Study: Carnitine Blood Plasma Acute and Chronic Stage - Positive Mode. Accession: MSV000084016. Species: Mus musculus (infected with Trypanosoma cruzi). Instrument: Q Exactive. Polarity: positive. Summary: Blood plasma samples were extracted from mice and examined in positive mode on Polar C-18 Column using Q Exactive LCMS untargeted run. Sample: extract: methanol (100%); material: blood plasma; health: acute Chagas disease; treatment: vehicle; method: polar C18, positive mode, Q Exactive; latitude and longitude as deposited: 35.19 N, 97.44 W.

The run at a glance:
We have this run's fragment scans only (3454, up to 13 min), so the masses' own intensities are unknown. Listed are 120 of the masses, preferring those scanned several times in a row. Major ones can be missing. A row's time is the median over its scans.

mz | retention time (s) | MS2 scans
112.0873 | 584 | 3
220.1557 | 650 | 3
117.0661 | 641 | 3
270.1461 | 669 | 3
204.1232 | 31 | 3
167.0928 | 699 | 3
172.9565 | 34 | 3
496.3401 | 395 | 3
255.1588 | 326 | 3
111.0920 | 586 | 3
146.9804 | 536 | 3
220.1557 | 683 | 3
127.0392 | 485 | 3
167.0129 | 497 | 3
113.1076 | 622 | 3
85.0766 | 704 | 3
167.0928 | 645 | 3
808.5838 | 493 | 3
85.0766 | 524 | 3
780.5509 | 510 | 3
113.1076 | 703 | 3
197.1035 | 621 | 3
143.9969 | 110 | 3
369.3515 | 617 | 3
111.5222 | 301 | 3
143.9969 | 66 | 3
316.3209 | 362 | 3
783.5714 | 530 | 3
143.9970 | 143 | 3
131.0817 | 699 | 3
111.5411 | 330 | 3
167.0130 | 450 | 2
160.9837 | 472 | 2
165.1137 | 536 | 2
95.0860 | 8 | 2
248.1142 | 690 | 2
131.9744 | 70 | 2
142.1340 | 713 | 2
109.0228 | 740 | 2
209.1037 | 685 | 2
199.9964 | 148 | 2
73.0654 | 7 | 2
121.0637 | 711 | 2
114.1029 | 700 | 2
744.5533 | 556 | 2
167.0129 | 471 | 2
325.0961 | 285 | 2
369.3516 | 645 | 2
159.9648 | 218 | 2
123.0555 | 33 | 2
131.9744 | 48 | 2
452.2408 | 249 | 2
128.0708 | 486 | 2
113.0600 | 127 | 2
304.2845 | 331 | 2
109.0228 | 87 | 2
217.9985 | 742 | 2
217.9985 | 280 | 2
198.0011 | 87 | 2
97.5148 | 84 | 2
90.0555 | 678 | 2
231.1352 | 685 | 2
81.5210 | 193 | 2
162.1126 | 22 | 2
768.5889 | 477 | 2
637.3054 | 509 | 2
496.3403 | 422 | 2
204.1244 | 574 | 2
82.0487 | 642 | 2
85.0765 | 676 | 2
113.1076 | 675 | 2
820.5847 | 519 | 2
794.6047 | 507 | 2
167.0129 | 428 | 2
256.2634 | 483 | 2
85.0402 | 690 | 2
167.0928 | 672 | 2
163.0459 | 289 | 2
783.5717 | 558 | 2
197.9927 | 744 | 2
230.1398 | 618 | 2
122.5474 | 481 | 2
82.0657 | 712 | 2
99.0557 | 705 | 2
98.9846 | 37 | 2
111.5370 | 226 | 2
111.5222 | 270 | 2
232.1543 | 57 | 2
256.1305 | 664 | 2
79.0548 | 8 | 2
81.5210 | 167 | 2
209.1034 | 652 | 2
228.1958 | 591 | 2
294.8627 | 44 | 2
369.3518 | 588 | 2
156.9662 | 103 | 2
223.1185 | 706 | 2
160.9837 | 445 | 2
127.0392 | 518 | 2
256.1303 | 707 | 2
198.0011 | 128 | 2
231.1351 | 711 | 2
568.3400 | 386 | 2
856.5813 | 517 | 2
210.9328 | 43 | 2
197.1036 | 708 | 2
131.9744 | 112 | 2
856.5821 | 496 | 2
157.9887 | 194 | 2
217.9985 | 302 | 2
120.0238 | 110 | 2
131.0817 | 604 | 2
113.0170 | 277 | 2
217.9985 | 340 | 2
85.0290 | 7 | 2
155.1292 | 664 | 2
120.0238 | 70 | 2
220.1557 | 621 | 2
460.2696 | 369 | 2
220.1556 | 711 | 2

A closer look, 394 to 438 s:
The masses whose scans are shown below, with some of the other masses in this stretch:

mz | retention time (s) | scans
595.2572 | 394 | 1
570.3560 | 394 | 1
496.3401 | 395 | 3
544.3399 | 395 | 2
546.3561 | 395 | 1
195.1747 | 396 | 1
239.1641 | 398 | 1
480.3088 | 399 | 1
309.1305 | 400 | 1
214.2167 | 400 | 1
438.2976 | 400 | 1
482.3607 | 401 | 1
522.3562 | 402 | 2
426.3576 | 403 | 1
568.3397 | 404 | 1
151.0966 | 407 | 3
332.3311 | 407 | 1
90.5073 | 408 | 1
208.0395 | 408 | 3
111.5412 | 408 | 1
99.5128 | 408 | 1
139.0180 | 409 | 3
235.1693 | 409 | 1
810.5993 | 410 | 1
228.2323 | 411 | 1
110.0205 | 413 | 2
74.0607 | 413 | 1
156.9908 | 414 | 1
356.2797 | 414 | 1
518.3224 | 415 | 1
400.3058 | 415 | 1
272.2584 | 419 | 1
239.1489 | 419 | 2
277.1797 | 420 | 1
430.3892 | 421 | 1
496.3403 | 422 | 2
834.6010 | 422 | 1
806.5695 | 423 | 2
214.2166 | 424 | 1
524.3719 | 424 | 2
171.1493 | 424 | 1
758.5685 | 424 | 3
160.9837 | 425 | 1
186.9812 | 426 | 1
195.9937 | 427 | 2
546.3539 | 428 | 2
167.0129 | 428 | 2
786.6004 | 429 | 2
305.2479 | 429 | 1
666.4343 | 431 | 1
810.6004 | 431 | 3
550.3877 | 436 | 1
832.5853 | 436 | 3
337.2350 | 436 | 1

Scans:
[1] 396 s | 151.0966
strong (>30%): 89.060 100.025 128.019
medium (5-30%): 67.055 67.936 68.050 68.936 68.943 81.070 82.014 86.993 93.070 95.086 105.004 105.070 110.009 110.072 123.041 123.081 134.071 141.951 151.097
Likely Triethylene glycol, OCCOCCOCCO (C6H14O4, [M+H]+). Some main peaks are unassigned, so the spectrum may be mixed.

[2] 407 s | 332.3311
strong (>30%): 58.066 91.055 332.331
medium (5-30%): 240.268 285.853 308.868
[M]+ of C23H42N; a weak lead is Benzyl-dimethyl-tetradecylammonium, CCCCCCCCCCCCCC[N+](C)(C)Cc1ccccc1 or something close to it. Confidence 0.65. Class: Benzene and substituted derivatives.
Assigned peaks:
  m/z 332.331 C23H42N+ (precursor)
  m/z 240.268 C16H34N+ (C7H8 lost)
  m/z 91.055 C7H7+
  m/z 58.066 C3H8N+

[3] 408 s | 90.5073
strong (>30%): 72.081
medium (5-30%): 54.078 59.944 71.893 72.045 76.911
Not annotated.

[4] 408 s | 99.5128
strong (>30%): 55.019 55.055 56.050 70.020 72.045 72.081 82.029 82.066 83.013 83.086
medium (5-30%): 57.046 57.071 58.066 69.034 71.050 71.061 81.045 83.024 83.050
No confident match or formula.

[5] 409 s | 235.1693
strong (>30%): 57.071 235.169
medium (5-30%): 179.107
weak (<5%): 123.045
Ion formula C15H23O2+; adduct and structure open. Confidence 1.00.
Assigned peaks:
  m/z 235.169 C15H23O2+ (precursor)
  m/z 179.107 C11H15O2+ (C4H8 lost)
  m/z 123.045 C7H7O2+
  m/z 57.071 C4H9+

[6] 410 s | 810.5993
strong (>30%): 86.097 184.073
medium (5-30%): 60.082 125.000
[M+H]+ of PC 38:4, C46H84NO8P (rule-based lipid annotation).
Assigned peaks:
  m/z 184.073 C5H15NO4P+
  m/z 125.000 C2H6O4P+
  m/z 86.097 C5H12N+
  m/z 60.082 C3H10N+

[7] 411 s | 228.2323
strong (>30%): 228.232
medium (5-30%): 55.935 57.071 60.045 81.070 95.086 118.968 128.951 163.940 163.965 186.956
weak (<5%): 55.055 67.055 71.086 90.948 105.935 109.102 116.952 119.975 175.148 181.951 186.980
C14H30NO+; most likely C14H29NO as [M+H]+. No structure assigned.

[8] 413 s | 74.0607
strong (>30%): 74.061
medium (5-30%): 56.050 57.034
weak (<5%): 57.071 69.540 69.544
Best ion formula, uncertain: C3H8NO+. Confidence 0.89.
Assigned peaks:
  m/z 74.061 C3H8NO+ (precursor)
  m/z 57.034 C3H5O+ (NH3 lost)
  m/z 56.050 C3H6N+ (H2O lost)
Ranked candidates for C3H7NO [M+H]+:
  2-aminoprop-2-en-1-ol, C=C(N)CO (0.15)
  N-Methylacetamide, CNC(C)=O (0.11)
  Propanamide, CCC(N)=O (0.09)
  3-aminoprop-2-en-1-ol, NC=CCO (0.08)
  Aminoacetone, CC(=O)CN (0.07)
  none of these (0.50)

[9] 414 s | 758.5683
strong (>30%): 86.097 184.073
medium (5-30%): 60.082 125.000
Lipid: PC 34:2 (C42H80NO8P, [M+H]+).
Assigned peaks:
  m/z 184.073 C5H15NO4P+
  m/z 125.000 C2H6O4P+
  m/z 86.097 C5H12N+
  m/z 60.082 C3H10N+

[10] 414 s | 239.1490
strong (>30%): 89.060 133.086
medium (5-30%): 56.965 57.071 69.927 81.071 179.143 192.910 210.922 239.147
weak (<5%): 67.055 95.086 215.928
Likely pentaethylene glycol, OCCOCCOCCOCCOCCO (C10H22O6, [M+H]+). Confidence 0.88.
Assigned peaks:
  m/z 133.086 C6H13O3+ from *CCOCCOCCO
  m/z 95.086 C7H11+
  m/z 89.060 C4H9O2+ from *CCOCCO
  m/z 81.071 C6H9+
  m/z 67.055 C5H7+
  m/z 57.071 C4H9+
Ranked candidates for C10H22O6 [M+H]+:
  pentaethylene glycol, OCCOCCOCCOCCOCCO (0.88)
  none of these (0.12)

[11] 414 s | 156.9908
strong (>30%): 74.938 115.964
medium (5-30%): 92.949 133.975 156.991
Likely inorganic or metal-containing ion. Confidence 0.80.

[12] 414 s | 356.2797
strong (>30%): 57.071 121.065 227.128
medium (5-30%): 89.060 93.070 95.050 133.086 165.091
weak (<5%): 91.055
Ion formula C20H38NO4+; adduct and structure open. Confidence 1.00.
Assigned peaks:
  m/z 227.128 C12H19O4+
  m/z 165.091 C10H13O2+
  m/z 121.065 C8H9O+
  m/z 95.050 C6H7O+
  m/z 93.070 C7H9+
  m/z 91.055 C7H7+
  m/z 57.071 C4H9+

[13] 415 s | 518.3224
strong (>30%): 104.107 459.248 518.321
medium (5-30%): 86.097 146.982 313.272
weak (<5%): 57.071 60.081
C24H50NO7P, seen as [M+Na]+: LPC 16:0.
Assigned peaks:
  m/z 518.321 C24H50NNaO7P+ (precursor)
  m/z 459.248 C21H41NaO7P+ (C3H9N lost)
  m/z 146.982 C2H5NaO4P+
  m/z 104.107 C5H14NO+
  m/z 86.097 C5H12N+
  m/z 60.081 C3H10N+
  m/z 57.071 C4H9+

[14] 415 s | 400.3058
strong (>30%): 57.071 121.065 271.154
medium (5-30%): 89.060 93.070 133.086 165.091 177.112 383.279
Likely Triton X-45(n=4), CC(C)(C)CC(C)(C)c1ccc(OCCOCCOCCOCCO)cc1 (C22H38O5, [M+NH4]+). Confidence 0.79.
Assigned peaks:
  m/z 383.279 C22H39O5+ (NH3 lost)
  m/z 271.154 C14H23O5+ from *c1ccc(OCCOCCOCCOCCO)cc1
  m/z 165.091 C10H13O2+
  m/z 121.065 C8H9O+
  m/z 93.070 C7H9+
  m/z 57.071 C4H9+ from *C(C)(C)C
Ranked candidates for C22H38O5 [M+NH4]+:
  Triton X-45(n=4), CC(C)(C)CC(C)(C)c1ccc(OCCOCCOCCOCCO)cc1 (0.79)
  none of these (0.21)

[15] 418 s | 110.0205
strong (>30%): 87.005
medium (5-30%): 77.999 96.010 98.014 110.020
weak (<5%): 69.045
Likely inorganic or metal-containing ion. A better scan would help confirm this. Confidence 0.90.

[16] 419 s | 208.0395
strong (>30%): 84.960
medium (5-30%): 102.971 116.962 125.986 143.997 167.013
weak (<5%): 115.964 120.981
Reads as calcium adduct ion (CaC7H10N3O2+). Confidence 0.80.

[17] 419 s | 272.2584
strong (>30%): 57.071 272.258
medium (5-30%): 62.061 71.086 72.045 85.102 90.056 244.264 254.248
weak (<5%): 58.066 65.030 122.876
N-acylethanolamine; NAE 14:0; C16H33NO2; [M+H]+. Branching and the place of the chain on the backbone are not determined.
Assigned peaks:
  m/z 272.258 C16H34NO2+ (precursor)
  m/z 254.248 C16H32NO+ (H2O lost)
  m/z 244.264 C15H34NO+ (CO lost)
  m/z 90.056 C3H8NO2+
  m/z 85.102 C6H13+
  m/z 72.045 C3H6NO+
  m/z 71.086 C5H11+
  m/z 62.061 C2H8NO+
  m/z 58.066 C3H8N+
  m/z 57.071 C4H9+

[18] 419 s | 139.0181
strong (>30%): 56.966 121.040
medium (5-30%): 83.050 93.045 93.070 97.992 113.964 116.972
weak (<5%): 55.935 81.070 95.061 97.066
Reads as calcium adduct ion (CaC4H7N2O+). A better scan would help confirm this. Confidence 0.90.

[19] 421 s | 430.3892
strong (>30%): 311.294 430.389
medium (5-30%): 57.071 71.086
Ion formula C25H52NO4+; adduct and structure open. Confidence 0.93.
Assigned peaks:
  m/z 430.389 C25H52NO4+ (precursor)
  m/z 311.294 C20H39O2+
  m/z 71.086 C5H11+
  m/z 57.071 C4H9+

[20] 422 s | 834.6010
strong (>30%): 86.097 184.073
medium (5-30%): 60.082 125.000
PC 40:6, C48H84NO8P, [M+H]+; phosphatidylcholine by its class-specific fragments.
Assigned peaks:
  m/z 184.073 C5H15NO4P+
  m/z 125.000 C2H6O4P+
  m/z 86.097 C5H12N+
  m/z 60.082 C3H10N+

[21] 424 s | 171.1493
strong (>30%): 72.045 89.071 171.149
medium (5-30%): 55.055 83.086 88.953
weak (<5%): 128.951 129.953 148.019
C9H19N2O+; most likely C9H18N2O as [M+H]+. No structure assigned. Confidence 0.93.
Assigned peaks:
  m/z 171.149 C9H19N2O+ (precursor)
  m/z 89.071 C3H9N2O+ (C6H10 lost)
  m/z 83.086 C6H11+ (C3H8N2O lost)
  m/z 72.045 C3H6NO+ (C6H13N lost)
  m/z 55.055 C4H7+
Ranked candidates for C9H18N2O [M+H]+:
  3-Cyclohexyl-1,1-dimethylurea, CN(C)C(=O)NC1CCCCC1 (0.28)
  none of these (0.72)

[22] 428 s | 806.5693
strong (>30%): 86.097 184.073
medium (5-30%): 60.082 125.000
[M+H]+ of PC 38:6, C46H80NO8P (rule-based lipid annotation). Only the total of carbons and double bonds is known.
Assigned peaks:
  m/z 184.073 C5H15NO4P+
  m/z 125.000 C2H6O4P+
  m/z 86.097 C5H12N+
  m/z 60.082 C3H10N+

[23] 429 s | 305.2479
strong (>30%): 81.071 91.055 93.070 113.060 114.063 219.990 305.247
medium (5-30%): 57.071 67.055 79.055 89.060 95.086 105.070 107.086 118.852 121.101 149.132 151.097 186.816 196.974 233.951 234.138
Ion formula C20H33O2+; adduct and structure open. Confidence 1.00.
Assigned peaks:
  m/z 305.247 C20H33O2+ (precursor)
  m/z 149.132 C11H17+
  m/z 121.101 C9H13+
  m/z 113.060 C6H9O2+
  m/z 107.086 C8H11+
  m/z 105.070 C8H9+
  m/z 95.086 C7H11+
  m/z 93.070 C7H9+
  m/z 91.055 C7H7+
  m/z 81.071 C6H9+
  m/z 79.055 C6H7+
  m/z 67.055 C5H7+
  m/z 57.071 C4H9+
Ranked candidates for C20H32O2 [M+H]+:
  Methandriol, CC12CCC(O)CC1=CCC1C2CCC2(C)C1CCC2(C)O (0.09)
  mestanolone, CC12CCC(=O)CC1CCC1C2CCC2(C)C1CCC2(C)O (0.04)
  none of these (0.87)

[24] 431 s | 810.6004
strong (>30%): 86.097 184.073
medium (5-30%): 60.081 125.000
Level 3: PC 38:4 | C46H84NO8P | [M+H]+.
Assigned peaks:
  m/z 184.073 C5H15NO4P+
  m/z 125.000 C2H6O4P+
  m/z 86.097 C5H12N+
  m/z 60.081 C3H10N+

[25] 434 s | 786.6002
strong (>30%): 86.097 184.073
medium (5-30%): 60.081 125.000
Lipid: PC 36:2 (C44H84NO8P, [M+H]+).
Assigned peaks:
  m/z 184.073 C5H15NO4P+
  m/z 125.000 C2H6O4P+
  m/z 86.097 C5H12N+
  m/z 60.081 C3H10N+

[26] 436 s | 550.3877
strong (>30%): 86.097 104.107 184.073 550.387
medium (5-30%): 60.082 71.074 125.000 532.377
Lipid: LPC 20:1 (C28H56NO7P, [M+H]+).
Assigned peaks:
  m/z 550.387 C28H57NO7P+ (precursor)
  m/z 532.377 C28H55NO6P+ (H2O lost)
  m/z 184.073 C5H15NO4P+
  m/z 125.000 C2H6O4P+
  m/z 104.107 C5H14NO+
  m/z 86.097 C5H12N+
  m/z 60.082 C3H10N+

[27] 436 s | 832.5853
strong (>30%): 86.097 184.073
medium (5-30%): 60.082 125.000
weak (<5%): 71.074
Fragments are those of a phosphatidylcholine. Mass fits PC 40:7, C48H82NO8P, as [M+H]+. Sum composition; the individual chains are not resolved.
Assigned peaks:
  m/z 184.073 C5H15NO4P+
  m/z 125.000 C2H6O4P+
  m/z 86.097 C5H12N+
  m/z 60.082 C3H10N+

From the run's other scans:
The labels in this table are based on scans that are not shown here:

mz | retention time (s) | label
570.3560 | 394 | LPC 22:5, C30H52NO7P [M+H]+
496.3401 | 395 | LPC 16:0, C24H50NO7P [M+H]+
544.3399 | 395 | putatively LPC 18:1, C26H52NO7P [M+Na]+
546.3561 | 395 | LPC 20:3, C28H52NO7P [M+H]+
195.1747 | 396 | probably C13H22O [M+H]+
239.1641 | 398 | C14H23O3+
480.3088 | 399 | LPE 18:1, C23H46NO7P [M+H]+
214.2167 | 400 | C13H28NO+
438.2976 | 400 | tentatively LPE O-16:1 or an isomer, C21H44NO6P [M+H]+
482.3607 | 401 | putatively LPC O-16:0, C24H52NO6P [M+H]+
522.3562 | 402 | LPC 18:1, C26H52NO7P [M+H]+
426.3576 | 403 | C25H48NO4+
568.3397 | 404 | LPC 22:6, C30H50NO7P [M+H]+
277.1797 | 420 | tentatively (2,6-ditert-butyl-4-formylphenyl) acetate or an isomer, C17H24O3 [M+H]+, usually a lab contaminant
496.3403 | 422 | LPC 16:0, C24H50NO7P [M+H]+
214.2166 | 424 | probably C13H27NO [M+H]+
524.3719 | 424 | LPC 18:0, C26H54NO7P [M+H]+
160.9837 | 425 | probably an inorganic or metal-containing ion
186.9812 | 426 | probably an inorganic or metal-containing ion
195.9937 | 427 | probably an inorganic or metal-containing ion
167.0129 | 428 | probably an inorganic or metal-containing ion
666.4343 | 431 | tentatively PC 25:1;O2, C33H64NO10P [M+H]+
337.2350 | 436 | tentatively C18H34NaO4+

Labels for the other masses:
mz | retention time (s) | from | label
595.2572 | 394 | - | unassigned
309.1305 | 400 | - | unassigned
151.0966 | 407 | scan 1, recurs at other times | likely Triethylene glycol, C6H14O4 [M+H]+ (the spectrum may be mixed), usually a lab contaminant (perhaps background, or a peak's tail)
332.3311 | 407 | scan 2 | tentatively Benzyl-dimethyl-tetradecylammonium or an isomer, C23H42N [M]+, usually a lab contaminant
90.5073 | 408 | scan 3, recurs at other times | unassigned (perhaps background, or a peak's tail)
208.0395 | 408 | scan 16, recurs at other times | probably a calcium adduct ion (perhaps background, or a peak's tail)
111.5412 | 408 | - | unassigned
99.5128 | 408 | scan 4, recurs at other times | unassigned (perhaps background, or a peak's tail)
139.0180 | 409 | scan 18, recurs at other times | probably a calcium adduct ion (perhaps background, or a peak's tail)
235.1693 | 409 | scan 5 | C15H23O2+
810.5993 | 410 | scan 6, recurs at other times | PC 38:4, C46H84NO8P [M+H]+ (perhaps background, or a peak's tail)
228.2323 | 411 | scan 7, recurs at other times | probably C14H29NO [M+H]+ (perhaps background, or a peak's tail)
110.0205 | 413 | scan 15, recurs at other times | probably an inorganic or metal-containing ion (perhaps background, or a peak's tail)
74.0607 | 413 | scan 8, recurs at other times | tentatively C3H8NO+ (perhaps background, or a peak's tail)
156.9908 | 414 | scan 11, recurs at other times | probably an inorganic or metal-containing ion (perhaps background, or a peak's tail)
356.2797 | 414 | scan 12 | C20H38NO4+
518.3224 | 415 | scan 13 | putatively LPC 16:0, C24H50NO7P [M+Na]+
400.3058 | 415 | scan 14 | likely Triton X-45(n=4), C22H38O5 [M+NH4]+, usually a lab contaminant
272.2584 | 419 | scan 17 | NAE 14:0, C16H33NO2 [M+H]+
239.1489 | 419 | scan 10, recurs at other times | likely pentaethylene glycol, C10H22O6 [M+H]+, usually a lab contaminant (perhaps background, or a peak's tail)
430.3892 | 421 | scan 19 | C25H52NO4+
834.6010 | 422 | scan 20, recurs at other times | PC 40:6, C48H84NO8P [M+H]+ (perhaps background, or a peak's tail)
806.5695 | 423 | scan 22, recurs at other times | PC 38:6, C46H80NO8P [M+H]+ (perhaps background, or a peak's tail)
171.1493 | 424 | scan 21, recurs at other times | probably C9H18N2O [M+H]+ (perhaps background, or a peak's tail)
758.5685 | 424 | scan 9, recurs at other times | PC 34:2, C42H80NO8P [M+H]+ (perhaps background, or a peak's tail)
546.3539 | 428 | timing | probably [M+Na]+ of the molecule that gives 524.3719 (LPC 18:0)
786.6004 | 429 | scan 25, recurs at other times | PC 36:2, C44H84NO8P [M+H]+ (perhaps background, or a peak's tail)
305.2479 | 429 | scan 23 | C20H33O2+
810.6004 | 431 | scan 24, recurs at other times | PC 38:4, C46H84NO8P [M+H]+ (perhaps background, or a peak's tail)
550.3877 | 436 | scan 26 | LPC 20:1, C28H56NO7P [M+H]+
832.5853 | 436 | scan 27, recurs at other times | PC 40:7, C48H82NO8P [M+H]+ (perhaps background, or a peak's tail)

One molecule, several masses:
- At 424 s, 2 masses probably come from one molecule, LPC 18:0 (C26H54NO7P): 524.3719 [M+H]+ and 546.3539 [M+Na]+.